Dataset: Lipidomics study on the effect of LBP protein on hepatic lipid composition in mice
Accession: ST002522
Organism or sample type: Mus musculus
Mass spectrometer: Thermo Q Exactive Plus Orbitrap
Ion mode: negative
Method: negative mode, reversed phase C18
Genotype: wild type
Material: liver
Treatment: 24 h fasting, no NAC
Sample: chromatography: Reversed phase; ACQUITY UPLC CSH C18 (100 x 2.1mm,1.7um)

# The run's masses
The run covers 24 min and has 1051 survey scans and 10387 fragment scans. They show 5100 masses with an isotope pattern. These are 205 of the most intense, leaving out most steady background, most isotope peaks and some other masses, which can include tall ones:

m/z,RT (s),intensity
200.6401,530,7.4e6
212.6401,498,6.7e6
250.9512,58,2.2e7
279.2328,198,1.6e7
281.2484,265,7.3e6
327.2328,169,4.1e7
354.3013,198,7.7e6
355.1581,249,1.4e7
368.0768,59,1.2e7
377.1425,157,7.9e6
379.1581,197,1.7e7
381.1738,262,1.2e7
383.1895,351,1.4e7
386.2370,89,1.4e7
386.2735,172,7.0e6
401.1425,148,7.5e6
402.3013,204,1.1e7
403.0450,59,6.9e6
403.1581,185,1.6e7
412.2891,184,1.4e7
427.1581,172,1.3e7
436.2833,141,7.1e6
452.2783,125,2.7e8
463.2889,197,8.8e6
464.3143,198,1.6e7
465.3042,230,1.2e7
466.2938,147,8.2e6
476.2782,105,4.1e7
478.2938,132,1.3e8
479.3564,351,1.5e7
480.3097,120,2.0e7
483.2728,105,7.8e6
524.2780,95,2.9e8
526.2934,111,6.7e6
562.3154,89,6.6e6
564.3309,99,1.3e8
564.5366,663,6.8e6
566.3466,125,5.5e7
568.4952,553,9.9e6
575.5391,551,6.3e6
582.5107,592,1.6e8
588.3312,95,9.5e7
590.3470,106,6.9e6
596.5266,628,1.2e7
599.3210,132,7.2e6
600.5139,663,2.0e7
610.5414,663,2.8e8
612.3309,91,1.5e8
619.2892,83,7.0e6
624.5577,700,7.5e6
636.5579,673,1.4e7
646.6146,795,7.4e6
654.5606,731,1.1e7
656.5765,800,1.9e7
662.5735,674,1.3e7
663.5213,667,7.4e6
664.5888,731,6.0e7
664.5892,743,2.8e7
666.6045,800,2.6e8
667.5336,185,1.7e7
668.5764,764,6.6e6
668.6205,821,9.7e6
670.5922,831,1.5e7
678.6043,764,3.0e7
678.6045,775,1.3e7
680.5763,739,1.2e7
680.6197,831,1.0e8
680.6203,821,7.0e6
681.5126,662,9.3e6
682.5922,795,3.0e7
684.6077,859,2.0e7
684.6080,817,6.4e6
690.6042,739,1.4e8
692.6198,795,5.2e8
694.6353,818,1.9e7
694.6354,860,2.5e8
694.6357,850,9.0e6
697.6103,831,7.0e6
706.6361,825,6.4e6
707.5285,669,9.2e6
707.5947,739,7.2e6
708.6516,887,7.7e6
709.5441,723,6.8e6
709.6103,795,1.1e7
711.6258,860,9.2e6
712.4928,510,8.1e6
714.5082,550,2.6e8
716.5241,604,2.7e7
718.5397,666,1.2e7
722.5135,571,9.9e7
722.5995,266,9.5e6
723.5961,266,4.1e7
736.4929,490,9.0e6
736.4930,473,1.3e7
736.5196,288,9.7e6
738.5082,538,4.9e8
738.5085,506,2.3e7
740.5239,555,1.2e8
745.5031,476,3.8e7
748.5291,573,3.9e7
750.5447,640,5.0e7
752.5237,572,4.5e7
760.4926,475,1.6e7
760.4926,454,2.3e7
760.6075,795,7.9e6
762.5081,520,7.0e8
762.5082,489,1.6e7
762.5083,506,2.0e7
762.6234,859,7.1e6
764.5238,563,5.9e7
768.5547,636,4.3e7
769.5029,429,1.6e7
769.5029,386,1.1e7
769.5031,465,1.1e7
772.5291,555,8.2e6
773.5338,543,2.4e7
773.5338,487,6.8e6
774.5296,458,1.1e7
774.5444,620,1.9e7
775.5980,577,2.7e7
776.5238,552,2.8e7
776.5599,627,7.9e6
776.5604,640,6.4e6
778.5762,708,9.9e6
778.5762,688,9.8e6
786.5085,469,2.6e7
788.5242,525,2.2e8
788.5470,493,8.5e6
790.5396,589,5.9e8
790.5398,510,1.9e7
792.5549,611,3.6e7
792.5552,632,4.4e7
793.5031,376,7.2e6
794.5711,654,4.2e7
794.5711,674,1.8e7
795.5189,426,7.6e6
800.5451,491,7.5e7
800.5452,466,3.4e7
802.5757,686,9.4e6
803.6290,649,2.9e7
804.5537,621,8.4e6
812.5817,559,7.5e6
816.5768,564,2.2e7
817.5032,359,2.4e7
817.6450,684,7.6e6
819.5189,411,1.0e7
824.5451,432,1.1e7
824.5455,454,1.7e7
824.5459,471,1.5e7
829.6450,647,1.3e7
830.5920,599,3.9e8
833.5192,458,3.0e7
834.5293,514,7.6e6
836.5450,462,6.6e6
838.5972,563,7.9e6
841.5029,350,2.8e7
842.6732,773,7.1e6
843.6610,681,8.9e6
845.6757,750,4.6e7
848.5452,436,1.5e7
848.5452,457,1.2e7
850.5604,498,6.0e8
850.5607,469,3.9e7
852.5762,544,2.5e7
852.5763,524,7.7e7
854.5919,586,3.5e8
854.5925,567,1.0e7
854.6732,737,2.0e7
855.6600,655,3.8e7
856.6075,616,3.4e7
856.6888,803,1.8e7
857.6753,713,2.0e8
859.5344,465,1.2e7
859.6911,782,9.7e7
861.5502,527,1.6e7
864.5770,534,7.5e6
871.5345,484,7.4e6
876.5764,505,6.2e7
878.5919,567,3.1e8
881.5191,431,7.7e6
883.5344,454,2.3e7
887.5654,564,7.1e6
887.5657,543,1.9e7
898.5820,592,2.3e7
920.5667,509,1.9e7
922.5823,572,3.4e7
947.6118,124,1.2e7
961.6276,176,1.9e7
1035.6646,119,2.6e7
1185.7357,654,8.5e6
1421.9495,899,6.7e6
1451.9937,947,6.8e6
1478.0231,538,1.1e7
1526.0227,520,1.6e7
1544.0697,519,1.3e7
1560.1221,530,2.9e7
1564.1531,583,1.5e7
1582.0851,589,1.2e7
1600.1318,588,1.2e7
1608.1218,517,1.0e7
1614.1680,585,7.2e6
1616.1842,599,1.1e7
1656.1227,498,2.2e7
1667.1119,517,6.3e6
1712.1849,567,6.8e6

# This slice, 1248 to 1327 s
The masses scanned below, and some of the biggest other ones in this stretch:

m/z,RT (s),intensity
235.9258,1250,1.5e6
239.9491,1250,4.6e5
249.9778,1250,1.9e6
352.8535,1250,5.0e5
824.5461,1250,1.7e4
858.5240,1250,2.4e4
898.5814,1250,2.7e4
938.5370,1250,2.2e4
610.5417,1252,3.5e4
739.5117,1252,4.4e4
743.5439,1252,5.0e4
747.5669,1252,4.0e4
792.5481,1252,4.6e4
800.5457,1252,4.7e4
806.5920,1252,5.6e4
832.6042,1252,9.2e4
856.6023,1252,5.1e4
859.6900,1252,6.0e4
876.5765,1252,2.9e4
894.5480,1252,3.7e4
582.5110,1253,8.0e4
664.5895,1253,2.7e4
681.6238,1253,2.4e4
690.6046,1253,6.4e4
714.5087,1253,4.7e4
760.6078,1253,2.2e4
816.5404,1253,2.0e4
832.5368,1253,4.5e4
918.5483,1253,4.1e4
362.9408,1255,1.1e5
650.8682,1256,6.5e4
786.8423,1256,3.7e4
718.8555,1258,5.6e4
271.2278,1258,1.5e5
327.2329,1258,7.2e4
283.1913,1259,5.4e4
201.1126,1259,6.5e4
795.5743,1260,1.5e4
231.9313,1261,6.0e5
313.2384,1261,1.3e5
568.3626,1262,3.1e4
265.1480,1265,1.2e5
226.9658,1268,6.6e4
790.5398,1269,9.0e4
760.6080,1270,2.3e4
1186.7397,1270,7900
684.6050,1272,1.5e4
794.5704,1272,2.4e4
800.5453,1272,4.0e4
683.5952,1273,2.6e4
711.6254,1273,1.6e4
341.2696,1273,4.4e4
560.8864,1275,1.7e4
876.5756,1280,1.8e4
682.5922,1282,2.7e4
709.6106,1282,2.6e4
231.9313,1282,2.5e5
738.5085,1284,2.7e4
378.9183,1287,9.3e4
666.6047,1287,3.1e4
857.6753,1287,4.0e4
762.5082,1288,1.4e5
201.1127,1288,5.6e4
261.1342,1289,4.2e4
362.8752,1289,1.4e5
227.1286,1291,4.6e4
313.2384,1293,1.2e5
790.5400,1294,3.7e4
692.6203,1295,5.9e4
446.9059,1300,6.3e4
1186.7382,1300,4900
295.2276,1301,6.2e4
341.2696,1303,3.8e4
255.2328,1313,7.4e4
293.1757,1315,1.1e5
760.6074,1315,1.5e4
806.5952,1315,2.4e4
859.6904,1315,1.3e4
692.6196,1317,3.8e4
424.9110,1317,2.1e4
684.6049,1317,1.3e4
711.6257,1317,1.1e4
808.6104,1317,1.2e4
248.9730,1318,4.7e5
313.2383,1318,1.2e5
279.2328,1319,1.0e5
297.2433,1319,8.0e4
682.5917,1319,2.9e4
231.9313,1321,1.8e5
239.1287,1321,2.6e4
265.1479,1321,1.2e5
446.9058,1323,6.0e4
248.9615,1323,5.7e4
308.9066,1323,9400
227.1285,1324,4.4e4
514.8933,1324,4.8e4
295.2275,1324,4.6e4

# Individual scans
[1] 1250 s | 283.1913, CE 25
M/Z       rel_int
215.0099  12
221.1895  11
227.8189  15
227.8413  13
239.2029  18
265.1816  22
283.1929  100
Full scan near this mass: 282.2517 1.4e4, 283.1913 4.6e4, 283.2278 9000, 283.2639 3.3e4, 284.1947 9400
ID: The ion is C16H27O4-. This scan alone may not settle the call. The spectrum may be mixed.

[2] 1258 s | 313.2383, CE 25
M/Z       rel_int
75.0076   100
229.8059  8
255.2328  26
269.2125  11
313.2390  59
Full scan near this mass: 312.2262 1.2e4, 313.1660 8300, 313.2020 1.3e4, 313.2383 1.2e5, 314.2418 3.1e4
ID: C18H33O4-; most likely C18H34O4 as [M-H]-. No structure assigned.

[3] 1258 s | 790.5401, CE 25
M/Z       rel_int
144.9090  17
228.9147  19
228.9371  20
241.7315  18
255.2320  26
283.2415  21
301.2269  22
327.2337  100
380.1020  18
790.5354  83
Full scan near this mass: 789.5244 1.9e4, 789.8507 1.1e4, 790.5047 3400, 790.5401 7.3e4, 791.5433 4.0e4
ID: C45H77NO8P-; most likely C45H78NO8P as [M-H]-. No structure assigned. Estimated probability 0.72. Class: Glycerophospholipids.
Chance of each structure for C45H78NO8P [M-H]-: PE-NMe2(16:0/22:6(4Z,7Z,10Z,13Z,16Z,19Z)), CCC=CCC=CCC=CCC=CCC=CCC=CCCC(=O)OC(COC(=O)CCCCCCCCCCCCCCC)COP(=O)(O)OCCN(C)C, p=14% | PE-NMe2(22:6(4Z,7Z,10Z,13Z,16Z,19Z)/16:0), CCC=CCC=CCC=CCC=CCC=CCC=CCCC(=O)OCC(COP(=O)(O)OCCN(C)C)OC(=O)CCCCCCCCCCCCCCC, p=7% | other, p=79%
Peaks: 790.5354 C45H77NO8P- precursor | 380.1020 C18H21O7P-• | 327.2337 C22H31O2- | 255.2320 C16H31O2-

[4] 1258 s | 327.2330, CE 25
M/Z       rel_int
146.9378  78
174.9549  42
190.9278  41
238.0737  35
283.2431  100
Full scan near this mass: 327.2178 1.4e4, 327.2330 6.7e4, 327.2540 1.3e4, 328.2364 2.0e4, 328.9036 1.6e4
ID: The ion is C22H31O2-. May be an in-source fragment.

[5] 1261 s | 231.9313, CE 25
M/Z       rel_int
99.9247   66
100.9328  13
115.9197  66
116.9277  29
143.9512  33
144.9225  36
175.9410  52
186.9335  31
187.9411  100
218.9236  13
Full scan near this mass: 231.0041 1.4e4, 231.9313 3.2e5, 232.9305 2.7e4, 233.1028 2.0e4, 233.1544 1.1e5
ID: Reads as inorganic or metal-containing ion. Estimated probability 0.80.

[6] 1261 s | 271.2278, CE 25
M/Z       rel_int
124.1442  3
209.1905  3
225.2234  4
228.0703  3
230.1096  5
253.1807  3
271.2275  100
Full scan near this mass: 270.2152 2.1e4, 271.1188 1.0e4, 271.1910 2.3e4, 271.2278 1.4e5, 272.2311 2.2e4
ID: Best ion formula, uncertain: C16H31O3-.

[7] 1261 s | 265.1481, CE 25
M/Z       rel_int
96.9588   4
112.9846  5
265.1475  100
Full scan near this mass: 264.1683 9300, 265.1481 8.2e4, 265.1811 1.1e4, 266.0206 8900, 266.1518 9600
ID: The ion is C12H25O4S-.

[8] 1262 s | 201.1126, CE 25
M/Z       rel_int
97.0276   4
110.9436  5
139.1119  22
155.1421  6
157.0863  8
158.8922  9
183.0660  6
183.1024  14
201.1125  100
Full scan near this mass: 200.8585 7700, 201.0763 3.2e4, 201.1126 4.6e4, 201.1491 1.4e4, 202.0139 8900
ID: Best ion formula, uncertain: C10H17O4-. This scan alone may not settle the call. Estimated probability 0.89. The spectrum may be mixed.
Peaks: 201.1125 C10H17O4- precursor | 183.1024 C10H15O3- | 157.0863 C8H13O3- | 139.1119 C9H15O-

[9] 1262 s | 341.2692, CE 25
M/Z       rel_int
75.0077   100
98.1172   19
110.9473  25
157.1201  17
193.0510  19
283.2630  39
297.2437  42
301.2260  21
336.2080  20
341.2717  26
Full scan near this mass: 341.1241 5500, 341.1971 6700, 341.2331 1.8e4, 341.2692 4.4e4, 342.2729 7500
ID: Best ion formula, uncertain: C20H37O4-.

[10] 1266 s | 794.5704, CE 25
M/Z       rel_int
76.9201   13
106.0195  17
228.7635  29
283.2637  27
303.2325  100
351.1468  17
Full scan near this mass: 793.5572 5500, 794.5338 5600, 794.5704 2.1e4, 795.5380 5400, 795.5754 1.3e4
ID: Best ion formula, uncertain: C45H81NO8P-. Estimated probability 0.72. Class: Glycerophospholipids.
Peaks: 351.1468 C21H21NO4-• | 303.2325 C20H31O2- | 283.2637 C18H35O2-

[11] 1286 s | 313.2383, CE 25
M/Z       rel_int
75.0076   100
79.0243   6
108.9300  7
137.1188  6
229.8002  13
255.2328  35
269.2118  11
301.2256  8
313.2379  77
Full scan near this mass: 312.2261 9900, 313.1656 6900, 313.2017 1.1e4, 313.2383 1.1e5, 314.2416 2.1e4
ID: C18H33O4-; most likely C18H34O4 as [M-H]-. No structure assigned.

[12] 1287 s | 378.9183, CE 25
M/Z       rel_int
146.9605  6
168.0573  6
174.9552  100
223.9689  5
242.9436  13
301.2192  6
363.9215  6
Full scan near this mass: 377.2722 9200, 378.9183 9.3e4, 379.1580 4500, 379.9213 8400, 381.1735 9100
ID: Reads as inorganic or metal-containing ion. Estimated probability 0.80.

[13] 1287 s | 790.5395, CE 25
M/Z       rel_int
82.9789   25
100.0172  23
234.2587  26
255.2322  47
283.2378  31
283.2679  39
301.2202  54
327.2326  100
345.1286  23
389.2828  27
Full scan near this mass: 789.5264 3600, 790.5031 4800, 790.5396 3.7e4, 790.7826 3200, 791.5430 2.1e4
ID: C45H77NO8P-; most likely C45H78NO8P as [M-H]-. No structure assigned.

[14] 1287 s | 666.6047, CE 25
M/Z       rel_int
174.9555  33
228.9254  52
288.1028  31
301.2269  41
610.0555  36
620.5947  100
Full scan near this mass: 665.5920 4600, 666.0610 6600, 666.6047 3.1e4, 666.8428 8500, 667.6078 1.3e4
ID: Best ion formula, uncertain: C41H80NO5-.

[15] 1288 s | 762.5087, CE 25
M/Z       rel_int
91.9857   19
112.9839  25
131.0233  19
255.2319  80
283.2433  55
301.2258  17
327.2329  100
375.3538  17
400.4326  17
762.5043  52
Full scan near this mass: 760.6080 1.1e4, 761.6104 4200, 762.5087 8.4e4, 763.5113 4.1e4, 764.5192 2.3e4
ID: Probably PE 38:6, C43H74NO8P, as [M-H]-. This scan alone may not settle the call. Estimated probability 0.82.
Peaks: 762.5043 C43H73NO8P- precursor | 327.2329 C22H31O2- | 283.2433 C21H31- | 255.2319 C16H31O2-

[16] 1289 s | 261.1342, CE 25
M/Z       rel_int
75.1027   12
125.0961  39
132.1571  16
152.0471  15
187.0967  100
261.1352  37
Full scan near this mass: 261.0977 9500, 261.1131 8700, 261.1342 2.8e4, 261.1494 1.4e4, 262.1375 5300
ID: Best ion formula, uncertain: C12H21O6-. Estimated probability 0.88. The spectrum may be mixed.
Peaks: 261.1352 C12H21O6- precursor | 187.0967 C9H15O4- | 125.0961 C8H13O-

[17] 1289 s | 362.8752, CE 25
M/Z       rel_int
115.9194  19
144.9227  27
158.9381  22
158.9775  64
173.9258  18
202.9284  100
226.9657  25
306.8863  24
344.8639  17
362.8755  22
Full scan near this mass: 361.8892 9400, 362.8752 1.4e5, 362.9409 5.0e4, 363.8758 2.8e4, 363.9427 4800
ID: Reads as inorganic or metal-containing ion. Estimated probability 0.80.

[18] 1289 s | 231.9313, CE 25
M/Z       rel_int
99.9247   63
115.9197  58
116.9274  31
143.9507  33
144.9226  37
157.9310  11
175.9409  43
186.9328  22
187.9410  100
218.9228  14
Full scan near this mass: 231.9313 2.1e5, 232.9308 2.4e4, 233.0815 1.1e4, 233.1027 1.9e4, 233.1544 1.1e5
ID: Reads as inorganic or metal-containing ion. Estimated probability 0.80.

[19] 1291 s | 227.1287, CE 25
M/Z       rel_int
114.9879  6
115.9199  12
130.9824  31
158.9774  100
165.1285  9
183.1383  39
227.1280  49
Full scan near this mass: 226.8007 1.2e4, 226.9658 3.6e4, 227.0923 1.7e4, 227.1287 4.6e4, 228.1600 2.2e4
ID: The ion is C12H19O4-. The spectrum may be mixed.

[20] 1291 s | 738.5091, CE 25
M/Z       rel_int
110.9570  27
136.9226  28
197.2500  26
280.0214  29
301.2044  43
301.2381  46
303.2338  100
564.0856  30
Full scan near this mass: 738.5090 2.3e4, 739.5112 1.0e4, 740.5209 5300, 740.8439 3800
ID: Tentatively the lipid PE 36:4 (C41H74NO8P, [M-H]-). Estimated probability 0.59.
Peaks: 301.2381 C17H33O4- | 301.2044 C19H27NO2-•

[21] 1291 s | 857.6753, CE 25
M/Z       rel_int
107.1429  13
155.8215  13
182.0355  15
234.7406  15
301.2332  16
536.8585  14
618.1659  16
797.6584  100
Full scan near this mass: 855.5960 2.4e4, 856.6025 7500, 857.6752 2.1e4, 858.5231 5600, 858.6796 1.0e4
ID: Best ion formula, uncertain: C48H94N2O8P-.

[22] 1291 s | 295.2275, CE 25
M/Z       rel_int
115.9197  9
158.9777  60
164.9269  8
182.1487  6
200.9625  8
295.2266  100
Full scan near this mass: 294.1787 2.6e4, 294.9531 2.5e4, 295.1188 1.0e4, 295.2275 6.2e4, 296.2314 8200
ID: Reads as inorganic or metal-containing ion. Estimated probability 0.80.

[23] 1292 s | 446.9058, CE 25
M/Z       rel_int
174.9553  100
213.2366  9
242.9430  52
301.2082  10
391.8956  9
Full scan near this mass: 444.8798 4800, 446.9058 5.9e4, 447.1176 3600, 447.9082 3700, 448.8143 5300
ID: Reads as inorganic or metal-containing ion. Estimated probability 0.65.

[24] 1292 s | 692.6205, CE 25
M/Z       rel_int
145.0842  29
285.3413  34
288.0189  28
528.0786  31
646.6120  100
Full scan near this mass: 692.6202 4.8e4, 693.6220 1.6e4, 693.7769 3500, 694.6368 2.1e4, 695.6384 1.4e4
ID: The ion is C43H82NO5-.

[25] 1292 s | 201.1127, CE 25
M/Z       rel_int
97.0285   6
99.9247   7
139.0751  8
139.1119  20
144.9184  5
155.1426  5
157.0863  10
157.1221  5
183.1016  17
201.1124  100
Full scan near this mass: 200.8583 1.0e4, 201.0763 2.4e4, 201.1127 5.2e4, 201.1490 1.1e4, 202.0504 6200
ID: Best ion formula, uncertain: C10H17O4-. This scan alone may not settle the call. Estimated probability 0.90. The spectrum may be mixed.
Peaks: 201.1124 C10H17O4- precursor | 183.1016 C10H15O3- | 157.0863 C8H13O3- | 139.1119 C9H15O- | 97.0285 C5H5O2-

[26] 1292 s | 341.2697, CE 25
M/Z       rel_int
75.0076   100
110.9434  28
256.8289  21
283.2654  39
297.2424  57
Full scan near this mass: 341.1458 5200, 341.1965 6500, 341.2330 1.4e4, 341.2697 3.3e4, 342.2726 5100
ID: Best ion formula, uncertain: C20H37O4-.

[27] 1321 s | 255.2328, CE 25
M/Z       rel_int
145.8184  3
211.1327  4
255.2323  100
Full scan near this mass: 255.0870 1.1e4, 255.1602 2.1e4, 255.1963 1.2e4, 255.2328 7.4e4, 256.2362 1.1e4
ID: Best ion formula, uncertain: C16H31O2-. This scan alone may not settle the call.

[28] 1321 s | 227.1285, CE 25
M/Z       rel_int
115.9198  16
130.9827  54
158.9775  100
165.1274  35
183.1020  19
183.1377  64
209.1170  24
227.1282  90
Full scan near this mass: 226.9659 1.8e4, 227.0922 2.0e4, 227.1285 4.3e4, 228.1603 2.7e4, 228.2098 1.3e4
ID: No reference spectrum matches. No formula scored well. Precursor loses CO2 to 183.1377. The spectrum may be mixed.

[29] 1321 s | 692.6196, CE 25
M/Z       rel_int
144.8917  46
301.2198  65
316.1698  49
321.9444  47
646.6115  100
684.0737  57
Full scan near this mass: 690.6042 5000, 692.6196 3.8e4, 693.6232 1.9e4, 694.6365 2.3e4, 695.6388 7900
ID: Best ion formula, uncertain: C43H82NO5-.

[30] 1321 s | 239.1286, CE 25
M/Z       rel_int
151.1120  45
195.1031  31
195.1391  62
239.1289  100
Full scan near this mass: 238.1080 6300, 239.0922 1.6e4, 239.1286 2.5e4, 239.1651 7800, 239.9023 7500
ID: C13H19O4-; most likely C13H20O4 as [M-H]-. No structure assigned. Estimated probability 0.84. The spectrum may be mixed.
Peaks: 239.1289 C13H19O4- precursor | 195.1391 C12H19O2- | 195.1031 C11H15O3- | 151.1120 C10H15O-

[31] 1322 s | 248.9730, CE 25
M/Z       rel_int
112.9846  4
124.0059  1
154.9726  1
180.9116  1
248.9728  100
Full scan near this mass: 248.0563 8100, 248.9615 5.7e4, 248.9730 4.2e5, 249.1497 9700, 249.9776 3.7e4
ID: Reads as inorganic or metal-containing ion. Estimated probability 0.65.

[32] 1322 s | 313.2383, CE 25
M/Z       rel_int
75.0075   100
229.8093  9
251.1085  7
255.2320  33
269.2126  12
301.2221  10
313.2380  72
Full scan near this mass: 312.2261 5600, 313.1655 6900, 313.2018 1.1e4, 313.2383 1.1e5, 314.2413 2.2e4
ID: C18H33O4-; most likely C18H34O4 as [M-H]-. No structure assigned.

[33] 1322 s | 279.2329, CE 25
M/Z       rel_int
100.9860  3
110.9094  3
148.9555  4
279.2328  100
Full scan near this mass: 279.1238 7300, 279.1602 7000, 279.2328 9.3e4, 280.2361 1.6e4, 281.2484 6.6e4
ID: Best ion formula, uncertain: C18H31O2-. May be an in-source fragment.

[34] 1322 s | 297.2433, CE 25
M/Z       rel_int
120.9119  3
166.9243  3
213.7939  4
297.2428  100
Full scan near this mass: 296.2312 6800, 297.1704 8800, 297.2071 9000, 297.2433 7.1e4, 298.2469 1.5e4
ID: Best ion formula, uncertain: C18H33O3-.

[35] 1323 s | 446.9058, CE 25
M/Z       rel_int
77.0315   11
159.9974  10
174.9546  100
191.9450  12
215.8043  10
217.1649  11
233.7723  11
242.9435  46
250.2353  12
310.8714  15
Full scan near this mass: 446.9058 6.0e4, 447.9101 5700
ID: Reads as inorganic or metal-containing ion. Estimated probability 0.80.

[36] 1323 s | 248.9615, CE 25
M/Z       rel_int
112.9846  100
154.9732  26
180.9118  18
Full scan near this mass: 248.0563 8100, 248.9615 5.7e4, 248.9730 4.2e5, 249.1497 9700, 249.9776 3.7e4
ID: Reads as inorganic or metal-containing ion. Estimated probability 0.80. The spectrum may be mixed.

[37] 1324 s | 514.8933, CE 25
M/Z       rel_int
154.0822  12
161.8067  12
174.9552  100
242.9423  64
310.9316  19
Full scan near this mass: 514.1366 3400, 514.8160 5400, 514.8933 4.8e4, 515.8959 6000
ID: Reads as inorganic or metal-containing ion. Estimated probability 0.80.

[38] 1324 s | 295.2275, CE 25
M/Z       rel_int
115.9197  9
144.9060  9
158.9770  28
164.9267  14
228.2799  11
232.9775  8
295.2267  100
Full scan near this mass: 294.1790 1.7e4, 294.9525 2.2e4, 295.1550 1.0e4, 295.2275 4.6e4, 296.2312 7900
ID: Best ion formula, uncertain: C18H31O3-. Another ion of the same compound would help confirm this. The spectrum may be mixed.

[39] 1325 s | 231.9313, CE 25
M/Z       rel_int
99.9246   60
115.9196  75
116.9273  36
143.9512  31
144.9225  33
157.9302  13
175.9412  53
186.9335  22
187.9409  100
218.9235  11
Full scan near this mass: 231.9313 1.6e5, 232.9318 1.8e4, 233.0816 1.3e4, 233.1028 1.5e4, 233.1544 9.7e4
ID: Reads as inorganic or metal-containing ion. Estimated probability 0.80.

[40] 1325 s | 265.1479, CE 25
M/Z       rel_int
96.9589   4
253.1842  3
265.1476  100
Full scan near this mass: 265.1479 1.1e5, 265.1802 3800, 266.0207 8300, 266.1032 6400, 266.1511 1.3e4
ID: Reads as inorganic or metal-containing ion. This scan alone may not settle the call. Estimated probability 0.78.

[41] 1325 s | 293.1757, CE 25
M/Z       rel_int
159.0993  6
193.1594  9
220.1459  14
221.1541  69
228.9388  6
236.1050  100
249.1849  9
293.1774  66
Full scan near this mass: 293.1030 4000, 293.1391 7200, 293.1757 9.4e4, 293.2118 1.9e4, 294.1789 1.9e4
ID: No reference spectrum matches. Formula candidates: C17H25O4-, score 0.88. Under C17H25O4-: peaks explained: 249.1849 C16H25O2-, 221.1541 C14H21O2-, 193.1594 C13H21O-.

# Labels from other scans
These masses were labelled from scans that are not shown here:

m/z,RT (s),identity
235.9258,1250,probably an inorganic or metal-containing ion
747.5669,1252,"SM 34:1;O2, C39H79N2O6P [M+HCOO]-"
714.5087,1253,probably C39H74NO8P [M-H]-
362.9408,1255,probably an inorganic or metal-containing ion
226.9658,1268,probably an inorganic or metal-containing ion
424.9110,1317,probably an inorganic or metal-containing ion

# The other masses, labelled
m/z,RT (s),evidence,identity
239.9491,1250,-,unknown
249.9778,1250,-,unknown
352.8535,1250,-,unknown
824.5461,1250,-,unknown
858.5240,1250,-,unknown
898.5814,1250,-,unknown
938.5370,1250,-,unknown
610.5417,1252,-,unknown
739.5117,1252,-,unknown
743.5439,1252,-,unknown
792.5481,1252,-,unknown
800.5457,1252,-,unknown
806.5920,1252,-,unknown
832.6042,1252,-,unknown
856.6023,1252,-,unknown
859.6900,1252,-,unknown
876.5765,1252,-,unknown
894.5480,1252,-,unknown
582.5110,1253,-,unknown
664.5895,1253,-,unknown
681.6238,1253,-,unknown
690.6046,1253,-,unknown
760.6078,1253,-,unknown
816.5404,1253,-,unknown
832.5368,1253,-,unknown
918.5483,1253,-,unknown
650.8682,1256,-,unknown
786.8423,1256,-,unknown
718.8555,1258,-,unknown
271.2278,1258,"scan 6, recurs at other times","tentatively C16H31O3- (perhaps background, or a peak's tail)"
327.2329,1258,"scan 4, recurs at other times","probably C22H31O2- (perhaps background, or a peak's tail)"
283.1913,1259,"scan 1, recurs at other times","probably C16H27O4- (the spectrum may be mixed) (perhaps background, or a peak's tail)"
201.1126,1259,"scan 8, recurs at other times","tentatively C10H17O4- (the spectrum may be mixed) (perhaps background, or a peak's tail)"
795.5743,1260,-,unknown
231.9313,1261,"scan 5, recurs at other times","probably an inorganic or metal-containing ion (perhaps background, or a peak's tail)"
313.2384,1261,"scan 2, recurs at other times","probably C18H34O4 [M-H]- (perhaps background, or a peak's tail)"
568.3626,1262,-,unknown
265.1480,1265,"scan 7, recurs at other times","probably C12H25O4S- (perhaps background, or a peak's tail)"
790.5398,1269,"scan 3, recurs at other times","probably C45H78NO8P [M-H]- (perhaps background, or a peak's tail)"
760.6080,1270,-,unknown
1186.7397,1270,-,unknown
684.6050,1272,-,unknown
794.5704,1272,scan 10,tentatively C45H81NO8P-
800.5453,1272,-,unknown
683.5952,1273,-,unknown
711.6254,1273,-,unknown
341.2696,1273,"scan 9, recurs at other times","tentatively C20H37O4- (perhaps background, or a peak's tail)"
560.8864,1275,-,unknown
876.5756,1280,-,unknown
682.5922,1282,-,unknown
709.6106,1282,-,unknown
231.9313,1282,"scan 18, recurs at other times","probably an inorganic or metal-containing ion (perhaps background, or a peak's tail)"
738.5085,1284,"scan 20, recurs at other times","tentatively PE 36:4, C41H74NO8P [M-H]- (perhaps background, or a peak's tail)"
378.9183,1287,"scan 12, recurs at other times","probably an inorganic or metal-containing ion (perhaps background, or a peak's tail)"
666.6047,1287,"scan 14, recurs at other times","tentatively C41H80NO5- (perhaps background, or a peak's tail)"
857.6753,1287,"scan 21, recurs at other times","tentatively C48H94N2O8P- (perhaps background, or a peak's tail)"
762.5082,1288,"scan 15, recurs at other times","likely PE 38:6, C43H74NO8P [M-H]- (perhaps background, or a peak's tail)"
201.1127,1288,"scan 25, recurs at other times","tentatively C10H17O4- (the spectrum may be mixed) (perhaps background, or a peak's tail)"
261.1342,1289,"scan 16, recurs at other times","tentatively C12H21O6- (the spectrum may be mixed) (perhaps background, or a peak's tail)"
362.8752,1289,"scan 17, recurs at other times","probably an inorganic or metal-containing ion (perhaps background, or a peak's tail)"
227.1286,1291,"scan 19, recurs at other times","probably C12H19O4- (the spectrum may be mixed) (perhaps background, or a peak's tail)"
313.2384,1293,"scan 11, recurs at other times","probably C18H34O4 [M-H]- (perhaps background, or a peak's tail)"
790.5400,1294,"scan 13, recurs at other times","probably C45H78NO8P [M-H]- (perhaps background, or a peak's tail)"
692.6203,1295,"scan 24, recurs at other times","probably C43H82NO5- (perhaps background, or a peak's tail)"
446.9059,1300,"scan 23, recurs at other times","probably an inorganic or metal-containing ion (perhaps background, or a peak's tail)"
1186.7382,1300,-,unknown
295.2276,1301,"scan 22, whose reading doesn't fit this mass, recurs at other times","unknown (perhaps background, or a peak's tail)"
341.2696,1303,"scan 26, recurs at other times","tentatively C20H37O4- (perhaps background, or a peak's tail)"
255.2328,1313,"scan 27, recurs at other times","tentatively C16H31O2- (perhaps background, or a peak's tail)"
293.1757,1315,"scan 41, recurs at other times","unknown (perhaps background, or a peak's tail)"
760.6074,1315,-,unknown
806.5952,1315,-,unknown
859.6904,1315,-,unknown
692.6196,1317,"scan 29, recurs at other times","tentatively C43H82NO5- (perhaps background, or a peak's tail)"
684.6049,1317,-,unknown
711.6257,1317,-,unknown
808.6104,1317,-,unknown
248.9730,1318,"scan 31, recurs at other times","probably an inorganic or metal-containing ion (perhaps background, or a peak's tail)"
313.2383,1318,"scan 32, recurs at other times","probably C18H34O4 [M-H]- (perhaps background, or a peak's tail)"
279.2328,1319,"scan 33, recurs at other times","tentatively C18H31O2- (perhaps background, or a peak's tail)"
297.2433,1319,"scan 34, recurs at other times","tentatively C18H33O3- (perhaps background, or a peak's tail)"
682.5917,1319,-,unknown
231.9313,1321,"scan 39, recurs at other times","probably an inorganic or metal-containing ion (perhaps background, or a peak's tail)"
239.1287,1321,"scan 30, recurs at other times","probably C13H20O4 [M-H]- (the spectrum may be mixed) (perhaps background, or a peak's tail)"
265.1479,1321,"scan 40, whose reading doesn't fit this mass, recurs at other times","unknown (perhaps background, or a peak's tail)"
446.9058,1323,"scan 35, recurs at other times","probably an inorganic or metal-containing ion (perhaps background, or a peak's tail)"
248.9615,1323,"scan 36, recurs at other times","probably an inorganic or metal-containing ion (perhaps background, or a peak's tail)"
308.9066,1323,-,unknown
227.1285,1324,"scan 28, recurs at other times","unknown (perhaps background, or a peak's tail)"
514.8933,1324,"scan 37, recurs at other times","probably an inorganic or metal-containing ion (perhaps background, or a peak's tail)"
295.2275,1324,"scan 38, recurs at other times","tentatively C18H31O3- (the spectrum may be mixed) (perhaps background, or a peak's tail)"